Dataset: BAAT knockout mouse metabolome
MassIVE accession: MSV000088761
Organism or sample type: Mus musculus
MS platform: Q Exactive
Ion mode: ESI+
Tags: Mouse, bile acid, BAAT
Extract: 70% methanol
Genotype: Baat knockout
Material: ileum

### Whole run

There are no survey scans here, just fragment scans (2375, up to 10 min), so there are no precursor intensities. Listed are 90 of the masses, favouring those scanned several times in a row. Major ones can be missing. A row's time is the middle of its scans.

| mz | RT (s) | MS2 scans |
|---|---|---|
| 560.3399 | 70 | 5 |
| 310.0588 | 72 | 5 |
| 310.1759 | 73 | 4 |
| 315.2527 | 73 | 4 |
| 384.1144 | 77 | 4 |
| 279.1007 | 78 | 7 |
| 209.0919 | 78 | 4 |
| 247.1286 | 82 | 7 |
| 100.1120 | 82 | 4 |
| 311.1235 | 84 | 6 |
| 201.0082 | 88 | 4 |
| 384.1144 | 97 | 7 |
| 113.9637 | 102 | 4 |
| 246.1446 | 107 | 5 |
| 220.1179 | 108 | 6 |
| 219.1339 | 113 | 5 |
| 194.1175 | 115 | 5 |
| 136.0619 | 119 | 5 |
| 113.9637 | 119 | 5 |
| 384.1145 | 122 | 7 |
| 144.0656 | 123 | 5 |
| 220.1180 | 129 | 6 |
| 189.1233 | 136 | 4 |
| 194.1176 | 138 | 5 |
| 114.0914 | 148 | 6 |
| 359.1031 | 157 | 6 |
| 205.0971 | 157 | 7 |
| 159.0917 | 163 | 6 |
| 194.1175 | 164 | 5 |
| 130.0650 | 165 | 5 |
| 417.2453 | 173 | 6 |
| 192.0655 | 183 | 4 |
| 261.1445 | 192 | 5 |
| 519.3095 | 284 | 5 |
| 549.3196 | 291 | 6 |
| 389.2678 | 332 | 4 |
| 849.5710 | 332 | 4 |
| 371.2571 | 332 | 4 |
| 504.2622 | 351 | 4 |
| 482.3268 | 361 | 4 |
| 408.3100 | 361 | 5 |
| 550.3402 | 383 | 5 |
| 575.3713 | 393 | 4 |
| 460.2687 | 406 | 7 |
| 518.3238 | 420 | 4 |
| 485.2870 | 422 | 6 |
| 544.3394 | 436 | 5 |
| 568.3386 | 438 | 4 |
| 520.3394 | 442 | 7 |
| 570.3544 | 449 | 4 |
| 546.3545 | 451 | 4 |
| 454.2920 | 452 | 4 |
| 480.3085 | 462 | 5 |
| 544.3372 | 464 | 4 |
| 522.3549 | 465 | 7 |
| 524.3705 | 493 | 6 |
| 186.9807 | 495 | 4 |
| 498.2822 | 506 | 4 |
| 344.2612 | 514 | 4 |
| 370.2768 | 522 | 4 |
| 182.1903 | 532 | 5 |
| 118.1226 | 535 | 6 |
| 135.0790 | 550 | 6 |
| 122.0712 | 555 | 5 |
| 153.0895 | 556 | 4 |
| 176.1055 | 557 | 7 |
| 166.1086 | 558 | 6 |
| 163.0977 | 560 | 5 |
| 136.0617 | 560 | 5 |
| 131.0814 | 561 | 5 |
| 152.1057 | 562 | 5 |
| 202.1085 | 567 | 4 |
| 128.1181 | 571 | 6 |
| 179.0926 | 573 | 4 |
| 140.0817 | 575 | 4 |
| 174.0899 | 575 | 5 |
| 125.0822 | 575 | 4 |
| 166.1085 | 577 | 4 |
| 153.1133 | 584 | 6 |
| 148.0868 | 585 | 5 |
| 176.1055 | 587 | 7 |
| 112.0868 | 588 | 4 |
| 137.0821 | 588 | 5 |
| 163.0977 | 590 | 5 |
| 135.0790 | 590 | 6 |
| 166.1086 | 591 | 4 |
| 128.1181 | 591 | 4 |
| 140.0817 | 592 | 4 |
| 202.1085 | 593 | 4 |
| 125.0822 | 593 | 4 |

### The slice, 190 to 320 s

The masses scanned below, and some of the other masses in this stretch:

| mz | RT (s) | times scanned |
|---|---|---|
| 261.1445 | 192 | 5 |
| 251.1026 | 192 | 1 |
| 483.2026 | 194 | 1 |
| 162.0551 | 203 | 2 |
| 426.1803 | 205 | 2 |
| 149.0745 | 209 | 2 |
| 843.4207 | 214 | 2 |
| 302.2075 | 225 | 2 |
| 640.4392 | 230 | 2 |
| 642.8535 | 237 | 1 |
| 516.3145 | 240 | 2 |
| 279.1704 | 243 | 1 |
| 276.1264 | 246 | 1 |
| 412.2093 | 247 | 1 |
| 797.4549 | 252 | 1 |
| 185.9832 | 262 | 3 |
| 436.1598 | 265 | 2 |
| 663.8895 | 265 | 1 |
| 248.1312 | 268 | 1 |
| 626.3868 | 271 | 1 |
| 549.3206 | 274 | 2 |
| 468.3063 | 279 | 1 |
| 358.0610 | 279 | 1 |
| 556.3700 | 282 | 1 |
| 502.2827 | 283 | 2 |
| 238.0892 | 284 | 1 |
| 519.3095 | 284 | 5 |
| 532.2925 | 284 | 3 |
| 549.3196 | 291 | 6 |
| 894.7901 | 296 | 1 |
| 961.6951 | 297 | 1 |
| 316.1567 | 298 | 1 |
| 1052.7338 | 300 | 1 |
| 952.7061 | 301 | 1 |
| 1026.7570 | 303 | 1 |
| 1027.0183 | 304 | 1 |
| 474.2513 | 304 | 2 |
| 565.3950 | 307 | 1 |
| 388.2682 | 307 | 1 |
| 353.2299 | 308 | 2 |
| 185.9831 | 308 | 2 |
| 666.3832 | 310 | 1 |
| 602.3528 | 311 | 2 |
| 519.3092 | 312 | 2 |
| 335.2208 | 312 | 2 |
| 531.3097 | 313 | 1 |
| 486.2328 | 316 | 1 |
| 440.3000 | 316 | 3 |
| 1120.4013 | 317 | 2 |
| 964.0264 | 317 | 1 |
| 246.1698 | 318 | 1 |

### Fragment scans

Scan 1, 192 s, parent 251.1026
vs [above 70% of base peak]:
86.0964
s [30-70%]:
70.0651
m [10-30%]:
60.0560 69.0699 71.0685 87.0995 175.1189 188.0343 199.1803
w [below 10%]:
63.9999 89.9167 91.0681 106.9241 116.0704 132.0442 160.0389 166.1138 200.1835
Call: Best ion formula, uncertain: C12H15N2O4+.

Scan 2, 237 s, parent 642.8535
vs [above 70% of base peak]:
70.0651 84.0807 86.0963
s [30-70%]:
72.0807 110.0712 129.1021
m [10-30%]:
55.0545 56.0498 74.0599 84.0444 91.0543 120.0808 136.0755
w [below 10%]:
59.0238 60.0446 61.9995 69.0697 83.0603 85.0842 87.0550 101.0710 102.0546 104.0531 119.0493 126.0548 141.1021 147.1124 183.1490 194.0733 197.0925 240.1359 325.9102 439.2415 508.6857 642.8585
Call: Low-mass fragments fit 147.1124 C6H15N2O2+, 136.0755 C8H10NO+, 129.1021 C6H13N2O+, 126.0548 C6H8NO2+, 120.0808 C8H10N+, 110.0712 C5H8N3+, 102.0546 C4H8NO2+, 91.0543 C7H7+, 87.0550 C3H7N2O+, 86.0963 C5H12N+, 84.0807 C5H10N+, 84.0444 C4H6NO+, 74.0599 C3H8NO+, 72.0807 C4H10N+, 70.0651 C4H8N+, 60.0446 C2H6NO+, 56.0498 C3H6N+, 55.0545 C4H7+. Possible markers: 136.0755 (tyrosine immonium), 110.0712 (histidine immonium), 86.0963 (leucine or isoleucine immonium).

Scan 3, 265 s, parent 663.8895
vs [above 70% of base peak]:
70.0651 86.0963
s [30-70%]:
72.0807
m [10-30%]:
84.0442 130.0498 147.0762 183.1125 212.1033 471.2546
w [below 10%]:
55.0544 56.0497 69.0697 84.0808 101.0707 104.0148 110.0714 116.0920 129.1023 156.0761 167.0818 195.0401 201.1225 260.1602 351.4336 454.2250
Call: Low-mass fragments fit 167.0818 C8H11N2O2+, 147.0762 C5H11N2O3+, 130.0498 C5H8NO3+, 129.1023 C6H13N2O+, 110.0714 C5H8N3+, 101.0707 C4H9N2O+, 86.0963 C5H12N+, 84.0808 C5H10N+, 84.0442 C4H6NO+, 72.0807 C4H10N+, 70.0651 C4H8N+, 69.0697 C5H9+, 56.0497 C3H6N+, 55.0544 C4H7+. Possible markers: 86.0963 (leucine or isoleucine immonium), 84.0442 (glutamate or glutamine fragment), 70.0651 (proline immonium).

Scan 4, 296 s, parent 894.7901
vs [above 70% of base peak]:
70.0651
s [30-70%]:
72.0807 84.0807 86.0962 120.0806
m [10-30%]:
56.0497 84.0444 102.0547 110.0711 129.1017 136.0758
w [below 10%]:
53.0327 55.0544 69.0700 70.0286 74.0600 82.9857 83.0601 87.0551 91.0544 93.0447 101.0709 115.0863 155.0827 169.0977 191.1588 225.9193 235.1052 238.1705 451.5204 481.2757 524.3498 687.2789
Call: Low-mass fragments fit 136.0758 C8H10NO+, 120.0806 C8H10N+, 110.0711 C5H8N3+, 102.0547 C4H8NO2+, 101.0709 C4H9N2O+, 91.0544 C7H7+, 86.0962 C5H12N+, 84.0807 C5H10N+, 84.0444 C4H6NO+, 83.0601 C4H7N2+, 74.0600 C3H8NO+, 72.0807 C4H10N+, 70.0651 C4H8N+, 69.0700 C5H9+, 56.0497 C3H6N+, 55.0544 C4H7+. Possible markers: 136.0758 (tyrosine immonium), 120.0806 (phenylalanine immonium), 110.0711 (histidine immonium).

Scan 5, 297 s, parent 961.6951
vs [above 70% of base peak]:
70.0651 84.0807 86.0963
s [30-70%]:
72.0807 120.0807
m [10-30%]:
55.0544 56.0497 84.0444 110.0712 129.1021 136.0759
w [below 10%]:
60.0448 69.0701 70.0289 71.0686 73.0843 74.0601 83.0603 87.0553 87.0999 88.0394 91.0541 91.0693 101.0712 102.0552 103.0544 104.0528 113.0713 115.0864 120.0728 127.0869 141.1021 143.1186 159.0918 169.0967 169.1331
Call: Low-mass fragments fit 169.0967 C8H13N2O2+, 141.1021 C7H13N2O+, 136.0759 C8H10NO+, 129.1021 C6H13N2O+, 120.0807 C8H10N+, 115.0864 C5H11N2O+, 110.0712 C5H8N3+, 102.0552 C4H8NO2+, 101.0712 C4H9N2O+, 91.0541 C7H7+, 87.0553 C3H7N2O+, 86.0963 C5H12N+, 84.0807 C5H10N+, 84.0444 C4H6NO+, 74.0601 C3H8NO+, 72.0807 C4H10N+, 70.0651 C4H8N+, 69.0701 C5H9+, 56.0497 C3H6N+, 55.0544 C4H7+. Possible markers: 136.0759 (tyrosine immonium), 120.0807 (phenylalanine immonium), 110.0712 (histidine immonium).

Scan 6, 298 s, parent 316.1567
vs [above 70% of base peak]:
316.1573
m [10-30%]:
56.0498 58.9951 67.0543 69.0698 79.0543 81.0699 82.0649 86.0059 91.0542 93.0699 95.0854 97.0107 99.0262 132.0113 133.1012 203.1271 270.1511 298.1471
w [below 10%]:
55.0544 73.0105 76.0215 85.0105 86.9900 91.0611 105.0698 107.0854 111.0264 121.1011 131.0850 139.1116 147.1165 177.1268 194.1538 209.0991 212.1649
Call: Likely formula C15H25NO4S ([M+H]+, ion C15H26NO4S+). (p = 0.76). Likely class: Carboxylic acids and derivatives.
Structure candidates for C15H25NO4S [M+H]+, most likely first:
O=C(O)CCCCCCC=CCCC1NC(C(=O)O)CS1 (in silico) 0.11
something else 0.89
Peak assignments:
m/z 316.1573 precursor
m/z 298.1471 C15H24NO3S+ (H2O lost)
m/z 270.1511 C14H24NO2S+ (CH2O2 lost)
m/z 212.1649 C12H22NO2+
m/z 209.0991 C12H17OS+
m/z 203.1271 C10H19O4+
m/z 194.1538 C12H20NO+
m/z 177.1268 C12H17O+
m/z 147.1165 C11H15+
m/z 139.1116 C9H15O+
m/z 133.1012 C10H13+
m/z 132.0113 C4H6NO2S+
m/z 131.0850 C10H11+
m/z 121.1011 C9H13+
m/z 111.0264 C6H7S+
m/z 107.0854 C8H11+
m/z 105.0698 C8H9+
m/z 99.0262 C5H7S+
m/z 97.0107 C5H5S+
m/z 95.0854 C7H11+
m/z 93.0699 C7H9+
m/z 91.0542 C7H7+
m/z 86.9900 C3H3OS+
m/z 86.0059 C3H4NS+
m/z 85.0105 C4H5S+
m/z 82.0649 C5H8N+
m/z 81.0699 C6H9+
m/z 79.0543 C6H7+
m/z 76.0215 C2H6NS+
m/z 73.0105 C3H5S+
m/z 69.0698 C5H9+
m/z 67.0543 C5H7+
m/z 58.9951 C2H3S+
m/z 56.0498 C3H6N+
m/z 55.0544 C4H7+

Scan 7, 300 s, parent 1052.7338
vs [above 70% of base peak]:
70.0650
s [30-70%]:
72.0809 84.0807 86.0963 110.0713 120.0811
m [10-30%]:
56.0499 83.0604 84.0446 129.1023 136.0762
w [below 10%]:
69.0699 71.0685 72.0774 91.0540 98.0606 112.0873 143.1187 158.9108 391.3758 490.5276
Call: Best ion formula, uncertain: C53H98N9O12+. (p = 0.56).
Peak assignments:
m/z 391.3758 C19H47N6O2+
m/z 143.1187 C7H15N2O+
m/z 136.0762 C8H10NO+
m/z 129.1023 C6H13N2O+
m/z 120.0811 C8H10N+
m/z 112.0873 C5H10N3+
m/z 110.0713 C5H8N3+
m/z 98.0606 C5H8NO+
m/z 91.0540 C7H7+
m/z 86.0963 C5H12N+
m/z 84.0807 C5H10N+
m/z 84.0446 C4H6NO+
m/z 83.0604 C4H7N2+
m/z 72.0809 C4H10N+
m/z 70.0650 C4H8N+
m/z 69.0699 C5H9+
m/z 56.0499 C3H6N+

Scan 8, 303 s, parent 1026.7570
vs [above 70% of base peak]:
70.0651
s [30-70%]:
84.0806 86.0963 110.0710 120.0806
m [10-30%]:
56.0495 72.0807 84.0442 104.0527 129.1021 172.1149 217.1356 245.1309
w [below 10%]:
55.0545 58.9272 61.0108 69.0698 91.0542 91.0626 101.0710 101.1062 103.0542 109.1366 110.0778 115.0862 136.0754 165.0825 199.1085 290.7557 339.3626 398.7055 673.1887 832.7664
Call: Low-mass fragments fit 136.0754 C8H10NO+, 129.1021 C6H13N2O+, 120.0806 C8H10N+, 110.0710 C5H8N3+, 103.0542 C8H7+, 101.0710 C4H9N2O+, 91.0542 C7H7+, 86.0963 C5H12N+, 84.0806 C5H10N+, 84.0442 C4H6NO+, 72.0807 C4H10N+, 70.0651 C4H8N+, 56.0495 C3H6N+. Possible markers: 120.0806 (phenylalanine immonium), 110.0710 (histidine immonium), 86.0963 (leucine or isoleucine immonium).

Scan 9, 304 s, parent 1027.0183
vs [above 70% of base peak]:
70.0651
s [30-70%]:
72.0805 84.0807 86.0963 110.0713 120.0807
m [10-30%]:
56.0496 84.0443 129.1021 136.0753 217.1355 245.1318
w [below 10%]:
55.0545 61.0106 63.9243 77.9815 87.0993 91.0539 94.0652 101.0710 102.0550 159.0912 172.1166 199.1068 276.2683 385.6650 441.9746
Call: Low-mass fragments fit 159.0912 C10H11N2+, 136.0753 C8H10NO+, 129.1021 C6H13N2O+, 120.0807 C8H10N+, 110.0713 C5H8N3+, 102.0550 C4H8NO2+, 101.0710 C4H9N2O+, 91.0539 C7H7+, 86.0963 C5H12N+, 84.0807 C5H10N+, 84.0443 C4H6NO+, 72.0805 C4H10N+, 70.0651 C4H8N+, 56.0496 C3H6N+, 55.0545 C4H7+. Possible markers: 120.0807 (phenylalanine immonium), 110.0713 (histidine immonium), 86.0963 (leucine or isoleucine immonium).

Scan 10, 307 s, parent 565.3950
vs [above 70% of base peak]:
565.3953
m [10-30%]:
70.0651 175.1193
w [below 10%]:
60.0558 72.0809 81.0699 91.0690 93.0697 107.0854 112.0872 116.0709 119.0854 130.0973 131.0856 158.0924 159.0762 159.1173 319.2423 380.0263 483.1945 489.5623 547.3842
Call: [M+H]+ of C30H52N4O6. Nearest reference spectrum Arg-CA, CC(CCC(=O)NC(CCCN=C(N)N)C(=O)O)C1CCC2C3C(O)CC4CC(O)CCC4(C)C3CC(O)C12C; the fit is partial, so an isomer is as likely.
Peak assignments:
m/z 565.3953 precursor
m/z 547.3842 C30H51N4O5+ (H2O lost)
m/z 175.1193 C6H15N4O2+
m/z 159.1173 C12H15+
m/z 158.0924 C6H12N3O2+
m/z 131.0856 C10H11+
m/z 130.0973 C5H12N3O+
m/z 119.0854 C9H11+
m/z 116.0709 C5H10NO2+
m/z 112.0872 C5H10N3+
m/z 107.0854 C8H11+
m/z 93.0697 C7H9+
m/z 81.0699 C6H9+
m/z 72.0809 C4H10N+
m/z 70.0651 C4H8N+

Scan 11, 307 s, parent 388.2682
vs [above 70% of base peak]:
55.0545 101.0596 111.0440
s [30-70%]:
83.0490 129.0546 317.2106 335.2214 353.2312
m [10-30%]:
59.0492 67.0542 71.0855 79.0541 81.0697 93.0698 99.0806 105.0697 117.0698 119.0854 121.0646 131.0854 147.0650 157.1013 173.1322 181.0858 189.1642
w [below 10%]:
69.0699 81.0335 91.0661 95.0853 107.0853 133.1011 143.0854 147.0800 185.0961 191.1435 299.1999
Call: [M+NH4]+ of C20H34O6; best candidate, uncertain: 6-keto-PGF1a, CCCCCC(O)C=CC1C(O)CC(O)C1CC(=O)CCCCC(=O)O. (p = 0.61). Likely class: Fatty Acyls.
Structure candidates for C20H34O6 [M+NH4]+, most likely first:
6-keto-PGF1a, CCCCCC(O)C=CC1C(O)CC(O)C1CC(=O)CCCCC(=O)O 0.61
CCCCCC(O)C=CC1C(O)CC2OC(C(O)CCCC(=O)O)CC21 0.05
CCCCCC=CCC(O)C=CC(O)C1CC(O)C(CCCC(=O)O)O1 0.04
something else 0.30
Peak assignments:
m/z 353.2312 C20H33O5+ (H2O + NH3 lost)
m/z 335.2214 C20H31O4+ (2 H2O + NH3 lost)
m/z 317.2106 C20H29O3+
m/z 299.1999 C20H27O2+
m/z 191.1435 C13H19O+
m/z 189.1642 C14H21+
m/z 185.0961 C13H13O+
m/z 181.0858 C10H13O3+
m/z 173.1322 C13H17+
m/z 157.1013 C12H13+
m/z 147.0800 C10H11O+
m/z 147.0650 C6H11O4+
m/z 143.0854 C11H11+
m/z 133.1011 C10H13+
m/z 131.0854 C10H11+
m/z 129.0546 C6H9O3+
m/z 121.0646 C8H9O+
m/z 119.0854 C9H11+
m/z 117.0698 C9H9+
m/z 111.0440 C6H7O2+
m/z 107.0853 C8H11+
m/z 105.0697 C8H9+
m/z 101.0596 C5H9O2+
m/z 99.0806 C6H11O+
m/z 95.0853 C7H11+
m/z 93.0698 C7H9+
m/z 83.0490 C5H7O+
m/z 81.0697 C6H9+
m/z 81.0335 C5H5O+
m/z 79.0541 C6H7+
m/z 71.0855 C5H11+
m/z 69.0699 C5H9+
m/z 67.0542 C5H7+
m/z 59.0492 C3H7O+
m/z 55.0545 C4H7+

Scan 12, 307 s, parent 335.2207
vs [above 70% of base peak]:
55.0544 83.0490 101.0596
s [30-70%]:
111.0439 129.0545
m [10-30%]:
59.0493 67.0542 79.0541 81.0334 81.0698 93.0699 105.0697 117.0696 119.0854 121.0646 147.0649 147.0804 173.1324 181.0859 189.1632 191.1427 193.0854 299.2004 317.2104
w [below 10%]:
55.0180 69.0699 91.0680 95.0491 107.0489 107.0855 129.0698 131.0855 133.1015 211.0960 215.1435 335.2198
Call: Appears at about the same time as scan 11, and the two masses fit one molecule, C20H34O6, as [M+NH4]+ there and [M+H-2H2O]+ here. That would make the ion C20H31O4+.
Peak assignments:
m/z 335.2198 precursor
m/z 317.2104 C20H29O3+ (H2O lost)
m/z 299.2004 C20H27O2+ (2 H2O lost)
m/z 215.1435 C15H19O+
m/z 211.0960 C11H15O4+
m/z 193.0854 C11H13O3+
m/z 191.1427 C13H19O+
m/z 189.1632 C14H21+
m/z 181.0859 C10H13O3+
m/z 173.1324 C13H17+
m/z 147.0804 C10H11O+
m/z 147.0649 C6H11O4+
m/z 133.1015 C10H13+
m/z 131.0855 C10H11+
m/z 129.0698 C10H9+
m/z 129.0545 C6H9O3+
m/z 121.0646 C8H9O+
m/z 119.0854 C9H11+
m/z 117.0696 C9H9+
m/z 111.0439 C6H7O2+
m/z 107.0855 C8H11+
m/z 107.0489 C7H7O+
m/z 105.0697 C8H9+
m/z 101.0596 C5H9O2+
m/z 95.0491 C6H7O+
m/z 93.0699 C7H9+
m/z 83.0490 C5H7O+
m/z 81.0698 C6H9+
m/z 81.0334 C5H5O+
m/z 79.0541 C6H7+
m/z 69.0699 C5H9+
m/z 67.0542 C5H7+
m/z 59.0493 C3H7O+
m/z 55.0544 C4H7+
m/z 55.0180 C3H3O+

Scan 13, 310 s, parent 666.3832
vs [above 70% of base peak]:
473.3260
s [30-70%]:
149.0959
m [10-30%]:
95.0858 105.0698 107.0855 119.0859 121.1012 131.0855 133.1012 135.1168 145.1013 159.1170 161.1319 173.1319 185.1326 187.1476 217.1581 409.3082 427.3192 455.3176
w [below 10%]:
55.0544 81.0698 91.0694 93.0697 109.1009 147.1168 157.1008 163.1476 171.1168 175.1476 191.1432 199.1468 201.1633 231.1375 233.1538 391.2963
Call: Likely formula C35H52O11 ([M+NH4]+, ion C35H56NO11+). (p = 0.96).
Peak assignments:
m/z 473.3260 C29H45O5+
m/z 455.3176 C32H41NO+•
m/z 427.3192 C28H43O3+
m/z 409.3082 C28H41O2+
m/z 233.1538 C15H21O2+
m/z 231.1375 C15H19O2+
m/z 217.1581 C15H21O+
m/z 201.1633 C15H21+
m/z 191.1432 C13H19O+
m/z 187.1476 C14H19+
m/z 185.1326 C14H17+
m/z 175.1476 C13H19+
m/z 173.1319 C13H17+
m/z 171.1168 C13H15+
m/z 163.1476 C12H19+
m/z 161.1319 C12H17+
m/z 159.1170 C12H15+
m/z 157.1008 C12H13+
m/z 149.0959 C10H13O+
m/z 147.1168 C11H15+
m/z 145.1013 C11H13+
m/z 135.1168 C10H15+
m/z 133.1012 C10H13+
m/z 131.0855 C10H11+
m/z 121.1012 C9H13+
m/z 119.0859 C9H11+
m/z 109.1009 C8H13+
m/z 107.0855 C8H11+
m/z 105.0698 C8H9+
m/z 95.0858 C7H11+
m/z 93.0697 C7H9+
m/z 81.0698 C6H9+
m/z 55.0544 C4H7+

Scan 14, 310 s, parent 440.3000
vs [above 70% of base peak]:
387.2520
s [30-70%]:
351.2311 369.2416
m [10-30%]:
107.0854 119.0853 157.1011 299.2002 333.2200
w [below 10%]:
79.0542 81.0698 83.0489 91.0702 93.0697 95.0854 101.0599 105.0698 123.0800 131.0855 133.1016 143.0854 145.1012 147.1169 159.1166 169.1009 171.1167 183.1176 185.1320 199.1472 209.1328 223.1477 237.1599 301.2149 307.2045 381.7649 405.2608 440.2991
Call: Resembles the [M+NH4]+ spectrum of 3-Dehydrocholic acid (CC(CCC(=O)O)C1CCC2C3C(O)CC4CC(=O)CCC4(C)C3CC(O)C12C, m/z 424.3057); the precursor differs by +O. Likely C24H38O6, observed as [M+NH4]+. Reads as an extra oxygen (hydroxylated or oxidized form). The link is tentative.
Peak assignments:
m/z 440.2991 precursor
m/z 387.2520 C24H35O4+ (2 H2O + NH3 lost)
m/z 369.2416 C24H33O3+
m/z 351.2311 C24H31O2+
m/z 199.1472 C15H19+
m/z 185.1320 C14H17+
m/z 183.1176 C14H15+
m/z 171.1167 C13H15+
m/z 169.1009 C13H13+
m/z 159.1166 C12H15+
m/z 157.1011 C12H13+
m/z 147.1169 C11H15+
m/z 145.1012 C11H13+
m/z 143.0854 C11H11+
m/z 133.1016 C10H13+
m/z 131.0855 C10H11+
m/z 123.0800 C8H11O+
m/z 119.0853 C9H11+
m/z 107.0854 C8H11+
m/z 105.0698 C8H9+
m/z 95.0854 C7H11+
m/z 93.0697 C7H9+
m/z 83.0489 C5H7O+
m/z 81.0698 C6H9+
m/z 79.0542 C6H7+

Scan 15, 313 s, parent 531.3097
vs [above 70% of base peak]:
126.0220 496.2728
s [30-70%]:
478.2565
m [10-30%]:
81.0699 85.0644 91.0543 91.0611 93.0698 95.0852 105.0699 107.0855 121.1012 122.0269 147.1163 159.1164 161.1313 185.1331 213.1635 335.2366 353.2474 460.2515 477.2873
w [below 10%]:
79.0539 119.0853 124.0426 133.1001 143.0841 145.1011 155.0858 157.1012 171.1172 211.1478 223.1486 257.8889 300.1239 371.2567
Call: Likely formula C26H43NO7S ([M+NH4]+, ion C26H47N2O7S+). (p = 0.93). Likely class: Steroids and steroid derivatives.
Structure candidates for C26H43NO7S [M+NH4]+, most likely first:
7-oxo-taurodeoxycholate, CC(CCC(=O)NCCS(=O)(=O)O)C1CCC2C3C(=O)CC4CC(O)CCC4(C)C3CC(O)C12C 0.17
CC(CCC(=O)NCCS(=O)(=O)O)C1CCC2C3C(=O)C(O)C4CC(O)CCC4(C)C3CCC12C (in silico) 0.09
something else 0.74
Peak assignments:
m/z 496.2728 C26H42NO6S+ (H2O + NH3 lost)
m/z 477.2873 C24H45O7S+ (C2H2N2 lost)
m/z 460.2515 C26H38NO4S+
m/z 371.2567 C24H35O3+
m/z 223.1486 C17H19+
m/z 213.1635 C16H21+
m/z 211.1478 C16H19+
m/z 185.1331 C14H17+
m/z 171.1172 C13H15+
m/z 159.1164 C12H15+
m/z 157.1012 C12H13+
m/z 155.0858 C12H11+
m/z 147.1163 C11H15+
m/z 145.1011 C11H13+
m/z 133.1001 C10H13+
m/z 126.0220 C2H8NO3S+
m/z 124.0426 C3H10NO2S+
m/z 122.0269 C3H8NO2S+
m/z 121.1012 C9H13+
m/z 119.0853 C9H11+
m/z 107.0855 C8H11+
m/z 105.0699 C8H9+
m/z 95.0852 C7H11+
m/z 93.0698 C7H9+
m/z 91.0543 C7H7+
m/z 85.0644 C5H9O+
m/z 81.0699 C6H9+
m/z 79.0539 C6H7+

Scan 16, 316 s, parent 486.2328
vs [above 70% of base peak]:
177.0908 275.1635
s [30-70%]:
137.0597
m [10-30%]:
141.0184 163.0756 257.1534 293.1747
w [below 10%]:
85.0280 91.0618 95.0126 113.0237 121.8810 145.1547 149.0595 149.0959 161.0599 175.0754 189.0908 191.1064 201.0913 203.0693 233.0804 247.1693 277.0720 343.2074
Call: Likely formula C23H32O10 ([M+NH4]+, ion C23H36NO10+). (p = 0.97).
Peak assignments:
m/z 293.1747 C17H25O4+
m/z 275.1635 C17H23O3+
m/z 257.1534 C17H21O2+
m/z 247.1693 C16H23O2+
m/z 203.0693 C12H11O3+
m/z 201.0913 C13H13O2+
m/z 191.1064 C12H15O2+
m/z 189.0908 C12H13O2+
m/z 177.0908 C11H13O2+
m/z 175.0754 C11H11O2+
m/z 163.0756 C10H11O2+
m/z 161.0599 C10H9O2+
m/z 149.0959 C10H13O+
m/z 149.0595 C9H9O2+
m/z 141.0184 C6H5O4+
m/z 137.0597 C8H9O2+
m/z 113.0237 C5H5O3+
m/z 95.0126 C5H3O2+
m/z 85.0280 C4H5O2+

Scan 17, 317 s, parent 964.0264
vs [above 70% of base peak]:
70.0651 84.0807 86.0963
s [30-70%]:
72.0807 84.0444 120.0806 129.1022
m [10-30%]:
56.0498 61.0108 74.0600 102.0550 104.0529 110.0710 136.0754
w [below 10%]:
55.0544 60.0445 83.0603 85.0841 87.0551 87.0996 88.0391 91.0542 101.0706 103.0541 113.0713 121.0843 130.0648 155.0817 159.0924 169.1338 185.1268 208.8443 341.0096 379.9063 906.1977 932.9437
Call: Low-mass fragments fit 136.0754 C8H10NO+, 130.0648 C9H8N+, 129.1022 C6H13N2O+, 120.0806 C8H10N+, 113.0713 C5H9N2O+, 110.0710 C5H8N3+, 103.0541 C8H7+, 102.0550 C4H8NO2+, 101.0706 C4H9N2O+, 91.0542 C7H7+, 87.0551 C3H7N2O+, 86.0963 C5H12N+, 84.0807 C5H10N+, 84.0444 C4H6NO+, 83.0603 C4H7N2+, 74.0600 C3H8NO+, 72.0807 C4H10N+, 70.0651 C4H8N+, 56.0498 C3H6N+, 55.0544 C4H7+. Possible markers: 136.0754 (tyrosine immonium), 120.0806 (phenylalanine immonium), 110.0710 (histidine immonium).

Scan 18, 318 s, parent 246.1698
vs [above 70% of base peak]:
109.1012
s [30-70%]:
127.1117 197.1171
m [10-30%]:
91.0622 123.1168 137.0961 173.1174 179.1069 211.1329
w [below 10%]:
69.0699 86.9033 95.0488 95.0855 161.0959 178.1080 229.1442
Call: The ion is C12H24NO4+. (p = 1.00). Likely class: Keto acids and derivatives.
Peak assignments:
m/z 211.1329 C12H19O3+ (H2O + NH3 lost)
m/z 197.1171 C11H17O3+
m/z 179.1069 C11H15O2+
m/z 178.1080 C7H16NO4+ (C5H8 lost)
m/z 173.1174 C9H17O3+ (C3H7NO lost)
m/z 161.0959 C11H13O+
m/z 137.0961 C9H13O+
m/z 127.1117 C8H15O+
m/z 123.1168 C9H15+
m/z 109.1012 C8H13+
m/z 95.0855 C7H11+
m/z 95.0488 C6H7O+
m/z 69.0699 C5H9+

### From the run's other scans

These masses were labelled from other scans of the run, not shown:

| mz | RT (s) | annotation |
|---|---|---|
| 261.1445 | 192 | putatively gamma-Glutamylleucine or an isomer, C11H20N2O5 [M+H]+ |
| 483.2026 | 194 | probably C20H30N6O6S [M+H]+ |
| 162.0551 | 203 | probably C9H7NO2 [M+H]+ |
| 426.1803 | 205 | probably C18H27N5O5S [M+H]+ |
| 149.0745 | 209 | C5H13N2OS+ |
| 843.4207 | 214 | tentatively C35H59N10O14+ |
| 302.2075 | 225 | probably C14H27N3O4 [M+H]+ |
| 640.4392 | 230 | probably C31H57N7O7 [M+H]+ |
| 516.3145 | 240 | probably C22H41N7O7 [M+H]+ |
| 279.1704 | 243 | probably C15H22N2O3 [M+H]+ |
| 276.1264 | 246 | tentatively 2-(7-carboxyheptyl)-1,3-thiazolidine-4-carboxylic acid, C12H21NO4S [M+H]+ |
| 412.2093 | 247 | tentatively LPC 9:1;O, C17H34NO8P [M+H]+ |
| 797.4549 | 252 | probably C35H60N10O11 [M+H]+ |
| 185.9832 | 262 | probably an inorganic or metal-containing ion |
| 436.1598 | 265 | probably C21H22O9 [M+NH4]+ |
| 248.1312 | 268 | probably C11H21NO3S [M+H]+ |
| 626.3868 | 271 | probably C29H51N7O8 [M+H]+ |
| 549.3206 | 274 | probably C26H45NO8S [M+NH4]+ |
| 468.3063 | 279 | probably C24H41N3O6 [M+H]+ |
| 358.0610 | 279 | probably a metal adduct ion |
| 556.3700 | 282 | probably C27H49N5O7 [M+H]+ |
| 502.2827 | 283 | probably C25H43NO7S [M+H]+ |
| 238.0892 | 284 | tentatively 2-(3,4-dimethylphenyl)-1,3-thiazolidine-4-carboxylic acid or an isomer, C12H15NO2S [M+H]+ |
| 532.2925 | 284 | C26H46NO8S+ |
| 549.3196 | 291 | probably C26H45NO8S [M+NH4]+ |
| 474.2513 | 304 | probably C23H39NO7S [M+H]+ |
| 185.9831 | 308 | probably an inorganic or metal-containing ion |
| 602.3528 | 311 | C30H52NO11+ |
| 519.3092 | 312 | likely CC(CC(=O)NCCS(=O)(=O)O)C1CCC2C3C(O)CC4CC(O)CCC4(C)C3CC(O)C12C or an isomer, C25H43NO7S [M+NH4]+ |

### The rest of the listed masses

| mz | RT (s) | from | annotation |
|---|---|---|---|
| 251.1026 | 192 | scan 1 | tentatively C12H15N2O4+ |
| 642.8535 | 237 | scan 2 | unknown |
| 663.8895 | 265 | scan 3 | unknown |
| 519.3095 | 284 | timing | probably [M+NH4]+ of the molecule that gives 502.2827 (C25H43NO7S) |
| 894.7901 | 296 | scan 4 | unknown |
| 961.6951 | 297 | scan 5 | unknown |
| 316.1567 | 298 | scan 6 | probably C15H25NO4S [M+H]+ |
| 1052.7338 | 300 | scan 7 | tentatively C53H98N9O12+ |
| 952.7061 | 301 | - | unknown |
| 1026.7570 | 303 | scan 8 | unknown |
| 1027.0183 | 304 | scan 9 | unknown |
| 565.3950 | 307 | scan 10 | tentatively Arg-CA or an isomer, C30H52N4O6 [M+H]+ |
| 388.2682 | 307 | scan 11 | tentatively 6-keto-PGF1a, C20H34O6 [M+NH4]+ |
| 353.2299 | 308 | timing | probably [M+H-H2O]+ of the molecule that gives 388.2682 (tentatively 6-keto-PGF1a) |
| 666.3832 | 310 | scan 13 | probably C35H52O11 [M+NH4]+ |
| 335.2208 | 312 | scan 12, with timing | probably [M+H-2H2O]+ of the molecule that gives 388.2682 (tentatively 6-keto-PGF1a) |
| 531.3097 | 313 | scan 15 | probably C26H43NO7S [M+NH4]+ |
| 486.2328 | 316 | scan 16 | probably C23H32O10 [M+NH4]+ |
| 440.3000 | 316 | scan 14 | probably C24H38O6 [M+NH4]+ |
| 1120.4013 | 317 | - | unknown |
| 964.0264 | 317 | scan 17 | unknown |
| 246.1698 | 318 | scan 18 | C12H24NO4+ |

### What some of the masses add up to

- At 283 s, 2 masses probably come from one molecule, C25H43NO7S: 502.2827 [M+H]+ and 519.3095 [M+NH4]+.
- At 307 s, 3 masses probably come from one molecule, tentatively 6-keto-PGF1a (C20H34O6): 388.2682 [M+NH4]+, 353.2299 [M+H-H2O]+ and 335.2208 [M+H-2H2O]+.